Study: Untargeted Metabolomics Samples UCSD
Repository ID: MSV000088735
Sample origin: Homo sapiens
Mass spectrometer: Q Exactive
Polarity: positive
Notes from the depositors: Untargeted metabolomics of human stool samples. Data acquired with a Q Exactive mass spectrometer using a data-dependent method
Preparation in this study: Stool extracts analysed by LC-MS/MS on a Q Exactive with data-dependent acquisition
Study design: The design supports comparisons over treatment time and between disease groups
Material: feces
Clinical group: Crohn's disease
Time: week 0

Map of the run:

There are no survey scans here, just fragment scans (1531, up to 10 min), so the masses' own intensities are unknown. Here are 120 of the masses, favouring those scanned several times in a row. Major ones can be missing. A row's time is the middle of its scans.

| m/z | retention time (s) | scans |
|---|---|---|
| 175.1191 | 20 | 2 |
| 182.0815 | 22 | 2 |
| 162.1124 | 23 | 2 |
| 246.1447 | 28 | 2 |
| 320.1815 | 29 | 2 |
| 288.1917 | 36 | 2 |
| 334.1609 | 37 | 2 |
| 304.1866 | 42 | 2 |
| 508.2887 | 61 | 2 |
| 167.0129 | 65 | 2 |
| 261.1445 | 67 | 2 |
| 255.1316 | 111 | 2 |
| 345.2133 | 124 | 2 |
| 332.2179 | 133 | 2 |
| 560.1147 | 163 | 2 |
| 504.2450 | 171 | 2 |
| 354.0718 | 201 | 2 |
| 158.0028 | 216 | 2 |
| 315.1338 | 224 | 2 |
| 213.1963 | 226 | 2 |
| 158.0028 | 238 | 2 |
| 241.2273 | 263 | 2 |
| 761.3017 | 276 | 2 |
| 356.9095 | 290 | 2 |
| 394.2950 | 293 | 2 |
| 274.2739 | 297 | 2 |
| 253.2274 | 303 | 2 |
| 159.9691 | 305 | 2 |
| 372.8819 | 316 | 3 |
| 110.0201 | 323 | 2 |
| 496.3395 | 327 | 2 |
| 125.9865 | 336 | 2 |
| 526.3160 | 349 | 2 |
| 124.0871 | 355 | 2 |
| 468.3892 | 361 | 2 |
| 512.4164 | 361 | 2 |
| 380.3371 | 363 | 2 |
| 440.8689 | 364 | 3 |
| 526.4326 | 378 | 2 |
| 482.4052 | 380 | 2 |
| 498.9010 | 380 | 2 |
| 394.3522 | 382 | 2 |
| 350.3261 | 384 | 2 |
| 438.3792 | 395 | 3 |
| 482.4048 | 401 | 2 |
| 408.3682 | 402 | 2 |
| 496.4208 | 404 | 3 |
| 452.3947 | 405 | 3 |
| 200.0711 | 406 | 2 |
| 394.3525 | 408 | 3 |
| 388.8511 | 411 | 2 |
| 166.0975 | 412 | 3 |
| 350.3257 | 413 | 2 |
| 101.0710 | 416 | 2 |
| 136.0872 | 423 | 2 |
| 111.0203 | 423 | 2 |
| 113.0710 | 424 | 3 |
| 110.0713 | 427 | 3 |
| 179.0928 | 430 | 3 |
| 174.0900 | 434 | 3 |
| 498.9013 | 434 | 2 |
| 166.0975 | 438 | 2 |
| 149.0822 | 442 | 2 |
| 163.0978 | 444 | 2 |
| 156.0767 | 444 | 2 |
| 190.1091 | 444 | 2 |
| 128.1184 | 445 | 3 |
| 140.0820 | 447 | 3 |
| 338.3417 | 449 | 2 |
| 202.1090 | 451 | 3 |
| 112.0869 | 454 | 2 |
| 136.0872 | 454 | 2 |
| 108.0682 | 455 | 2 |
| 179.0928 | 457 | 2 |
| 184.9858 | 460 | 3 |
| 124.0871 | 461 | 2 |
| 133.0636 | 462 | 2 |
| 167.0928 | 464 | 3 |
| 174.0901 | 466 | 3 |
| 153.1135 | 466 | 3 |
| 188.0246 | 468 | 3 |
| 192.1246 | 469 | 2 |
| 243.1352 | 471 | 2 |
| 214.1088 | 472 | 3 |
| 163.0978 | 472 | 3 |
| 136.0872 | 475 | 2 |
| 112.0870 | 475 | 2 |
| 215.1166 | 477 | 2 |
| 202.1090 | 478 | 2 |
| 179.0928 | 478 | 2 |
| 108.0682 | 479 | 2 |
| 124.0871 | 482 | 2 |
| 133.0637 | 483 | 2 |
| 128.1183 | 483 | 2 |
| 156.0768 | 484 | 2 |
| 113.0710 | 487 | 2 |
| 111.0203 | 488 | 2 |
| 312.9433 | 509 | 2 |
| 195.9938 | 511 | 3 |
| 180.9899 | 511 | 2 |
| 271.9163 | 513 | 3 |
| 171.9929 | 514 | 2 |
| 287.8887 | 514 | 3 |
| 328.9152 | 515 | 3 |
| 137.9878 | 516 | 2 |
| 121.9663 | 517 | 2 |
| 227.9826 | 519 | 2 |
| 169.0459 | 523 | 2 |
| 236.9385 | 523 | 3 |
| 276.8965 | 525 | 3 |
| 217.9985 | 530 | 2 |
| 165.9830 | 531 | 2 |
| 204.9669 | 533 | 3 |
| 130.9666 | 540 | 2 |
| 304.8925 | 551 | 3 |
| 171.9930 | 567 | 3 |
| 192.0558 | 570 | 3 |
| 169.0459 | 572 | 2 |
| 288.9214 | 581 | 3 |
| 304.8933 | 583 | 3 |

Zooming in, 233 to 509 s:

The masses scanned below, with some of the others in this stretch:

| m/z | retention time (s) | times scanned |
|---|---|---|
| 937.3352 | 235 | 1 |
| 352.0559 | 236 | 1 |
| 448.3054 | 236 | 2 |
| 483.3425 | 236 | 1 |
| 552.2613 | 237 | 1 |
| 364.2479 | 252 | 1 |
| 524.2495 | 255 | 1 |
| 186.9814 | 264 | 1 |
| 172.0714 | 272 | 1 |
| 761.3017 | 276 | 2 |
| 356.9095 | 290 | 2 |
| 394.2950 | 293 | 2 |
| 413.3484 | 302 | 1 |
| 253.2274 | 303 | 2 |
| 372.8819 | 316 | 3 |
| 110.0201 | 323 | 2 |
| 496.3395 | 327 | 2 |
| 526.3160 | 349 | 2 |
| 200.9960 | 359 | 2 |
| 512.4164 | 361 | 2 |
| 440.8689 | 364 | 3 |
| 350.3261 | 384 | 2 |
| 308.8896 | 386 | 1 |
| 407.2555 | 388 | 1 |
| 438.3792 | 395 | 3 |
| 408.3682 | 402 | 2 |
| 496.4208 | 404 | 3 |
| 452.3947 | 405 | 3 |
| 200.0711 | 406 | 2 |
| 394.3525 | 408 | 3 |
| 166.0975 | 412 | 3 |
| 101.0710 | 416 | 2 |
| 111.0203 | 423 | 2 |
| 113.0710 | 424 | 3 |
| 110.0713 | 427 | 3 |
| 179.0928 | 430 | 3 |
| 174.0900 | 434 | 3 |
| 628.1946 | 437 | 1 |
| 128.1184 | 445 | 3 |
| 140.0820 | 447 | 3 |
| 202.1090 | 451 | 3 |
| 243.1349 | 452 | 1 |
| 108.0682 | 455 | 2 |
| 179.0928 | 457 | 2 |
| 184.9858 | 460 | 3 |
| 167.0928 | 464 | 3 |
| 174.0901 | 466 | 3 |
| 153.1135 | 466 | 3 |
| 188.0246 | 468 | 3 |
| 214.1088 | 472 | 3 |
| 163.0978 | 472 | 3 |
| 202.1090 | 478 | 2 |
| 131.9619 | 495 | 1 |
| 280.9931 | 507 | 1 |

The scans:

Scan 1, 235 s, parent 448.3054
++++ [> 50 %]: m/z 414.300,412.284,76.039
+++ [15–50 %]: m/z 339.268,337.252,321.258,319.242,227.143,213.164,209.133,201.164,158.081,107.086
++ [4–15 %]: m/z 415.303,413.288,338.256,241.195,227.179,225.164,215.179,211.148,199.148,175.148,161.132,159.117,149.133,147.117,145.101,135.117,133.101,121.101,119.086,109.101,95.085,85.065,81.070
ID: Ion formula C26H42NO5+; adduct and structure open. Estimated probability 1.00. Class: Steroids and steroid derivatives.
Peaks:
412.284 = C26H38NO3+ loss of 2 H2O
339.268 = C24H35O+
337.252 = C24H33O+
321.258 = C24H33+
319.242 = C24H31+
241.195 = C18H25+
227.179 = C17H23+
227.143 = C16H19O+
225.164 = C17H21+
215.179 = C16H23+
213.164 = C16H21+
211.148 = C16H19+
209.133 = C16H17+
201.164 = C15H21+
199.148 = C15H19+
175.148 = C13H19+
161.132 = C12H17+
159.117 = C12H15+
158.081 = C7H12NO3+
149.133 = C11H17+
147.117 = C11H15+
145.101 = C11H13+
135.117 = C10H15+
133.101 = C10H13+
121.101 = C9H13+
119.086 = C9H11+
109.101 = C8H13+
107.086 = C8H11+
95.085 = C7H11+
85.065 = C5H9O+
81.070 = C6H9+
76.039 = C2H6NO2+

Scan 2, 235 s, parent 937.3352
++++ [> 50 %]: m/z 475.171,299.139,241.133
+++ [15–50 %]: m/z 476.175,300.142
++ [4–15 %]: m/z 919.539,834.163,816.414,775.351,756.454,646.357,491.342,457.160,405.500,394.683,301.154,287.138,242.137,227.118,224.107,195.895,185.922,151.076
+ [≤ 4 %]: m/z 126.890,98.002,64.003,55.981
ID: [M+H]+ of C45H52N4O18; a weak lead is Bilirubin diglucuronide, C=CC1=C(C)C(=Cc2[nH]c(Cc3[nH]c(C=C4NC(=O)C(C)=C4C=C)c(C)c3CCC(=O)OC3OC(C(=O)O)C(O)C(O)C3O)c(CCC(=O)OC3OC(C(=O)O)C(O)C(O)C3O)c2C)NC1=O or something close to it. Estimated probability 0.52. Class: Tetrapyrroles and derivatives.
Peaks:
491.342 = C35H43N2+
299.139 = C17H19N2O3+
287.138 = C16H19N2O3+
241.133 = C15H17N2O+
227.118 = C14H15N2O+
224.107 = C15H14NO+
151.076 = C9H11O2+
Candidates for C45H52N4O18 [M+H]+, with the chance of each:
Bilirubin diglucuronide, C=CC1=C(C)C(=Cc2[nH]c(Cc3[nH]c(C=C4NC(=O)C(C)=C4C=C)c(C)c3CCC(=O)OC3OC(C(=O)O)C(O)C(O)C3O)c(CCC(=O)OC3OC(C(=O)O)C(O)C(O)C3O)c2C)NC1=O 0.27
C=CC1=C(C)C(=Cc2[nH]c(Cc3[nH]c(C=C4NC(=O)C(C)=C4C=C)c(C)c3CCC(=O)OC3C(O)C(O)OC(C(=O)O)C3O)c(CCC(=O)OC3C(O)C(O)OC(C(=O)O)C3O)c2C)NC1=O 0.03
other 0.70

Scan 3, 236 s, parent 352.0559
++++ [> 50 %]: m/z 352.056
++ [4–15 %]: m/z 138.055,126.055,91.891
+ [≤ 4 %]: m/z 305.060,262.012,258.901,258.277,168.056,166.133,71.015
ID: Fragments with one fitting formula: 168.056 C10H6N3+, 138.055 C7H8NO2+, 126.055 C6H8NO2+.

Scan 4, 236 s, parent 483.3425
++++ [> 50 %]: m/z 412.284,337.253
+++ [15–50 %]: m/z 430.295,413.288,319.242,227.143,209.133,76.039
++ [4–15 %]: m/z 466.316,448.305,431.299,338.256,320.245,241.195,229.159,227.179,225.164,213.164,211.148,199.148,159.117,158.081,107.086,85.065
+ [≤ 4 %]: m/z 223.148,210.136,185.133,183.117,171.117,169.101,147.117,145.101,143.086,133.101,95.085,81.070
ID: [M+NH4]+ of glycocholic acid (C26H43NO6); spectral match. CC(CCC(=O)NCC(=O)O)C1CCC2C3C(O)CC4CC(O)CCC4(C)C3CC(O)C12C. Belongs to Steroids and steroid derivatives.
Peaks:
430.295 = C26H40NO4+ loss of 2 H2O + NH3
412.284 = C26H38NO3+
337.253 = C24H33O+
319.242 = C24H31+
241.195 = C18H25+
229.159 = C16H21O+
227.179 = C17H23+
227.143 = C16H19O+
225.164 = C17H21+
223.148 = C17H19+
213.164 = C16H21+
211.148 = C16H19+
209.133 = C16H17+
199.148 = C15H19+
185.133 = C14H17+
159.117 = C12H15+
158.081 = C7H12NO3+ (piece *C(C)CCC(=O)NCC(=O)O)
147.117 = C11H15+
145.101 = C11H13+
133.101 = C10H13+
107.086 = C8H11+
95.085 = C7H11+
85.065 = C5H9O+
81.070 = C6H9+
76.039 = C2H6NO2+

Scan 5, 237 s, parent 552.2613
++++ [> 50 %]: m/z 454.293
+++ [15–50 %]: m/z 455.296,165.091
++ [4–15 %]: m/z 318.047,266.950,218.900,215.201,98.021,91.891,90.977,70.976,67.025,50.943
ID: Ion C26H43NNaO8S+, likely [M+Na]+ of C26H43NO8S; structure open. Estimated probability 0.78. Class: Steroids and steroid derivatives. Another ion of the same compound would help confirm this.
Peaks:
454.293 = C26H41NNaO4+ loss of H2O4S
215.201 = C13H27O2+
165.091 = C10H13O2+
98.021 = C2H5NNaO2+

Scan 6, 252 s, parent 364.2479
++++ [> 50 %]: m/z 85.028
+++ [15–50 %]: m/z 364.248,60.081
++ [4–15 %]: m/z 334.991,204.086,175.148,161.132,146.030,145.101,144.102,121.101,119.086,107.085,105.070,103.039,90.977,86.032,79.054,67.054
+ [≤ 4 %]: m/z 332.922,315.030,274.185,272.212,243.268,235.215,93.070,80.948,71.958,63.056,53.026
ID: A weak lead: CAR 14:4, C21H33NO4, [M+H]+. Estimated probability 0.59.
Peaks:
364.248 = C21H34NO4+ (precursor)
175.148 = C13H19+
161.132 = C12H17+
145.101 = C11H13+
144.102 = C7H14NO2+
121.101 = C9H13+
119.086 = C9H11+
107.085 = C8H11+
105.070 = C8H9+
103.039 = C4H7O3+
85.028 = C4H5O2+
79.054 = C6H7+
67.054 = C5H7+
60.081 = C3H10N+

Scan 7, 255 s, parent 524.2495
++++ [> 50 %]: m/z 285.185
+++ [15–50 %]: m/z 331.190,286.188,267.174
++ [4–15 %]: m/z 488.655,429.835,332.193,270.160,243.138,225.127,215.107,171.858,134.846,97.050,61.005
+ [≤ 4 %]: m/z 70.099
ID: Ion C26H38NO10+, likely [M+NH4]+ of C26H34O10; structure open. Estimated probability 0.87. Class: Prenol lipids.
Peaks:
331.190 = C20H27O4+
285.185 = C19H25O2+
267.174 = C19H23O+
243.138 = C16H19O2+
225.127 = C16H17O+
215.107 = C14H15O2+

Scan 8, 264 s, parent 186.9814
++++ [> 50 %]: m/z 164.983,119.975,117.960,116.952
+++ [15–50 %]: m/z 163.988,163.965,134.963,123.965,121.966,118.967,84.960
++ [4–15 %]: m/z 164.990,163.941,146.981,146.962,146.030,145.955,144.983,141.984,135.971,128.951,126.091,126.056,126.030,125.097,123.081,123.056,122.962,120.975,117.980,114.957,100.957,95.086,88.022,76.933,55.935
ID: Reads as inorganic or metal-containing ion. Estimated probability 0.80.

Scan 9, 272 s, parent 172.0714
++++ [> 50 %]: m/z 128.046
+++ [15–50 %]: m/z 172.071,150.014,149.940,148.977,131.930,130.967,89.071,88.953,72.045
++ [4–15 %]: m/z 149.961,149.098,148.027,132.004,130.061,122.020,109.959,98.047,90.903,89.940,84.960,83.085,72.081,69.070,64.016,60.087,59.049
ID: [M+H]+ of C6H9N3O3, probably Metronidazole, Cc1ncc([N+](=O)[O-])n1CCO.

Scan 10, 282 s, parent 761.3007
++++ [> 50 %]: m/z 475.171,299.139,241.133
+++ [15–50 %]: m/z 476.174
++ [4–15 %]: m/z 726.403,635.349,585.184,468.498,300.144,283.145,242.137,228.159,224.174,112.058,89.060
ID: Ion C39H45N4O12+, likely [M+H]+ of C39H44N4O12; structure open. Estimated probability 0.91. Class: Tetrapyrroles and derivatives.
Peaks:
585.184 = C27H29N4O11+
475.171 = C23H27N2O9+
299.139 = C17H19N2O3+
283.145 = C17H19N2O2+
241.133 = C15H17N2O+
228.159 = C12H22NO3+
89.060 = C4H9O2+
Candidates for C39H44N4O12 [M+H]+, with the chance of each:
Bilirubin glucuronide, C=CC1=C(C)C(=Cc2[nH]c(Cc3[nH]c(C=C4NC(=O)C(C)=C4C=C)c(C)c3CCC(=O)O)c(CCC(=O)OC3OC(C(=O)O)C(O)C(O)C3O)c2C)NC1=O 0.25
mono(glucosyluronic acid)bilirubin, C=CC1=C(C)C(=Cc2[nH]c(Cc3[nH]c(C=C4NC(=O)C(C)=C4C=C)c(C)c3CCC(=O)OC3OC(C(=O)O)C(O)C(O)C3O)c(CCC(=O)O)c2C)NC1=O 0.21
C=CC1=C(C)C(=Cc2[nH]c(Cc3[nH]c(C=C4NC(=O)C(C)=C4C=C)c(C)c3CCC(=O)O)c(CCC(=O)OC3C(O)OC(C(=O)O)C(O)C3O)c2C)NC1=O 0.06
other 0.48

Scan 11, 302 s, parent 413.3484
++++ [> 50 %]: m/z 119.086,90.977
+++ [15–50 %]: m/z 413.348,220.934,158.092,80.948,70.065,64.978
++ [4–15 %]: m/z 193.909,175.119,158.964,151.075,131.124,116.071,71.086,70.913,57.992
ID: [M+H]+ of C22H44N4O3; probably C16:0 N-Acyl Arginine, CCCCCCCCCCCCCCCC(=O)NC(CCCN=C(N)N)C(=O)O or a near isomer. Estimated probability 0.74. Class: Carboxylic acids and derivatives. A better scan would help confirm this.
Peaks:
413.348 = C22H45N4O3+ (precursor)
175.119 = C6H15N4O2+
158.092 = C6H12N3O2+
151.075 = C9H11O2+
119.086 = C9H11+
116.071 = C5H10NO2+
71.086 = C5H11+
70.065 = C4H8N+
57.992 = CNO2+

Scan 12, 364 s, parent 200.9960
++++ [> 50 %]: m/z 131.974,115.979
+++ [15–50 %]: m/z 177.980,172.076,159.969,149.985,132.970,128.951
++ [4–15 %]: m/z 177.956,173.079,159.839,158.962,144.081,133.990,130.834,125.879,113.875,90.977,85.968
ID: Reads as inorganic or metal-containing ion. Estimated probability 0.80.

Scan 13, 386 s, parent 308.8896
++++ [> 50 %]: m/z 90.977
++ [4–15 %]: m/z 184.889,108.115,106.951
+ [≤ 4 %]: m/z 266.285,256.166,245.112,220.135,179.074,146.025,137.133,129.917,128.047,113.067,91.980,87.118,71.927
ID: Reads as inorganic or metal-containing ion. Estimated probability 0.80.

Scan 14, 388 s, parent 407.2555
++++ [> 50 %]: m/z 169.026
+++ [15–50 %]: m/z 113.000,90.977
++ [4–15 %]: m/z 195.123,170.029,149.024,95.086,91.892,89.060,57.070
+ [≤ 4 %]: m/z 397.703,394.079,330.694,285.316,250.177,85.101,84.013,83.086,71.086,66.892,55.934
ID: Ion C20H40O6P+, likely [M+H]+ of C20H39O6P; structure open. A better scan would help confirm this. Estimated probability 0.76.
Peaks:
169.026 = C4H10O5P+
149.024 = C8H5O3+
113.000 = CH6O4P+
95.086 = C7H11+
89.060 = C4H9O2+
57.070 = C4H9+
Candidates, with the chance of each:
CCCCCCCCCCCCCCCC(=O)OCC1COP(=O)(OC)O1 as [M+H]+ (in silico) 0.11
CCCCCCCCCCCCCCCC(=O)OCC(O)COP(=O)(O)OC as [M+H-H2O]+ 0.06
other 0.83

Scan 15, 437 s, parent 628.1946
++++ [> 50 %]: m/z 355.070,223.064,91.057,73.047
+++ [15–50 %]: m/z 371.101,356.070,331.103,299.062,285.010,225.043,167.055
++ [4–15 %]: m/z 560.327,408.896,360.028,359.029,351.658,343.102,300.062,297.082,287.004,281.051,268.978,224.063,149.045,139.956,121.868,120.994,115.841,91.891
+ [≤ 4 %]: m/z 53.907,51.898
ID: Reads as siloxane background ion. Estimated probability 0.95.

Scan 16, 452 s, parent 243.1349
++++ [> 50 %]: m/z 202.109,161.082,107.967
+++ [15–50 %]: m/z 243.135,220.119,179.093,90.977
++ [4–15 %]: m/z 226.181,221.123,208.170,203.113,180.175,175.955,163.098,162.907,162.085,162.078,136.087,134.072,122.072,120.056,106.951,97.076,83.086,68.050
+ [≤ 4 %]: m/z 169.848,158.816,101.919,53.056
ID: Ion formula C12H15N6+; adduct and structure open. Another ion of the same compound would help confirm this.

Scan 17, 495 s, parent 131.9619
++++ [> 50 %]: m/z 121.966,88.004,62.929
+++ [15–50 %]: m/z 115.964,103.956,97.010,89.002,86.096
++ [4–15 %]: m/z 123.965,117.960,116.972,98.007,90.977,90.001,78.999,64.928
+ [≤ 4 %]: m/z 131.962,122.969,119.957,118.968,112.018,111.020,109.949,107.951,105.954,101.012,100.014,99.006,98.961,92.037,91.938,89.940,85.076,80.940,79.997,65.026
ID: Reads as inorganic or metal-containing ion. Estimated probability 0.80.

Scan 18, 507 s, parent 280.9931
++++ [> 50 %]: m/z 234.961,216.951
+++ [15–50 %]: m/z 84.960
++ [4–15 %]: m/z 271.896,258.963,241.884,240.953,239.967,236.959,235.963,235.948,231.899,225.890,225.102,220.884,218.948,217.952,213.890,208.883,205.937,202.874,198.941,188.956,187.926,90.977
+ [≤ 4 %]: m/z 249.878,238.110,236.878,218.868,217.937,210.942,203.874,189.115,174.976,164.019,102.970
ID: Reads as inorganic or metal-containing ion. Estimated probability 0.80.

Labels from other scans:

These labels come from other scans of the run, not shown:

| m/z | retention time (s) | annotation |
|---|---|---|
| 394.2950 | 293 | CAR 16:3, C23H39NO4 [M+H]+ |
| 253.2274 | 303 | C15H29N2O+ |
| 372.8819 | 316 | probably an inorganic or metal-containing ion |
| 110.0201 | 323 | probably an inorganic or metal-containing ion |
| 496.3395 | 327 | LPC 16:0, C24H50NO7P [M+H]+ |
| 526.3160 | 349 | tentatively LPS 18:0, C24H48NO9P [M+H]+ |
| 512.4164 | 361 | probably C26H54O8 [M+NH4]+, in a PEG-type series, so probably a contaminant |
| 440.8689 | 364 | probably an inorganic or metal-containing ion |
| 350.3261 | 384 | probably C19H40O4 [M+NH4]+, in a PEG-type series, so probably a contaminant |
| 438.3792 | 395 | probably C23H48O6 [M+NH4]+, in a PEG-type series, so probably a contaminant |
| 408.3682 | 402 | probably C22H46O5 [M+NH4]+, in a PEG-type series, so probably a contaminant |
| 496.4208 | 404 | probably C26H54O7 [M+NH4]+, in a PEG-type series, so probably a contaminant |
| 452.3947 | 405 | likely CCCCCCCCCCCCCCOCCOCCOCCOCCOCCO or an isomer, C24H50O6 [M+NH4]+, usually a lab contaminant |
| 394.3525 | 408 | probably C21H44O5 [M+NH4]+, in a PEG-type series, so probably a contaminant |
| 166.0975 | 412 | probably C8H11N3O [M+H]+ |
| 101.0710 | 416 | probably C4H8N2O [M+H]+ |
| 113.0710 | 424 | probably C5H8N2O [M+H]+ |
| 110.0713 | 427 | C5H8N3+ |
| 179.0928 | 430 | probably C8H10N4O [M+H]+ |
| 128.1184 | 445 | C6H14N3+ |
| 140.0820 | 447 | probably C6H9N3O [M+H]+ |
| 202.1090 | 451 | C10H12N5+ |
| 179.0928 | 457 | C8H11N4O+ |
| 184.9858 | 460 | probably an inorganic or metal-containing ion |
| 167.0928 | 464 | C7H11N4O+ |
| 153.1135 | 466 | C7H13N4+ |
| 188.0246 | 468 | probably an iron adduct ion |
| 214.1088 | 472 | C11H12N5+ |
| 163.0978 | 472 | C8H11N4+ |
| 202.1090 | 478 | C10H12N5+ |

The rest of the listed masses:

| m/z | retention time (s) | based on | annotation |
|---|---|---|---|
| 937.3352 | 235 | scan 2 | tentatively Bilirubin diglucuronide or an isomer, C45H52N4O18 [M+H]+ |
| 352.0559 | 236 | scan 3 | unknown |
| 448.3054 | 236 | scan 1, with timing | probably [M+H-H2O]+ of the molecule that gives 483.3425 (putatively glycocholic acid) |
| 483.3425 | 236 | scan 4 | putatively glycocholic acid, C26H43NO6 [M+NH4]+ |
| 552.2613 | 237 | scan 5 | probably C26H43NO8S [M+Na]+ |
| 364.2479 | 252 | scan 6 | tentatively CAR 14:4, C21H33NO4 [M+H]+ |
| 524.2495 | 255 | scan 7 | probably C26H34O10 [M+NH4]+ |
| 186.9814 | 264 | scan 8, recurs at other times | probably an inorganic or metal-containing ion (perhaps background, or a peak's tail) |
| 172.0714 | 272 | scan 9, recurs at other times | likely Metronidazole, C6H9N3O3 [M+H]+ (perhaps background, or a peak's tail) |
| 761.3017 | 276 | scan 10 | probably C39H44N4O12 [M+H]+ |
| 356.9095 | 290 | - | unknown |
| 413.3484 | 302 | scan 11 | likely C16:0 N-Acyl Arginine or an isomer, C22H44N4O3 [M+H]+ |
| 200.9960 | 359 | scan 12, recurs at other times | probably an inorganic or metal-containing ion (perhaps background, or a peak's tail) |
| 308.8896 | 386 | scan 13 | probably an inorganic or metal-containing ion |
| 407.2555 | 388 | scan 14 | probably C20H39O6P [M+H]+ |
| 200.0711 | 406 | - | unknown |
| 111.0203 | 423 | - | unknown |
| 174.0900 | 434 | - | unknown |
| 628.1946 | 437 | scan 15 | probably a siloxane background ion |
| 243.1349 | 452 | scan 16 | probably C12H15N6+ |
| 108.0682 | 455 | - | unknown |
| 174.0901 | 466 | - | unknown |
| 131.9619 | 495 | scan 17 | probably an inorganic or metal-containing ion |
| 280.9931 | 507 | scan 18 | probably an inorganic or metal-containing ion |

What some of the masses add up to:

- At 236 s, 2 masses probably come from one molecule, putatively glycocholic acid (C26H43NO6): 483.3425 [M+NH4]+ and 448.3054 [M+H-H2O]+.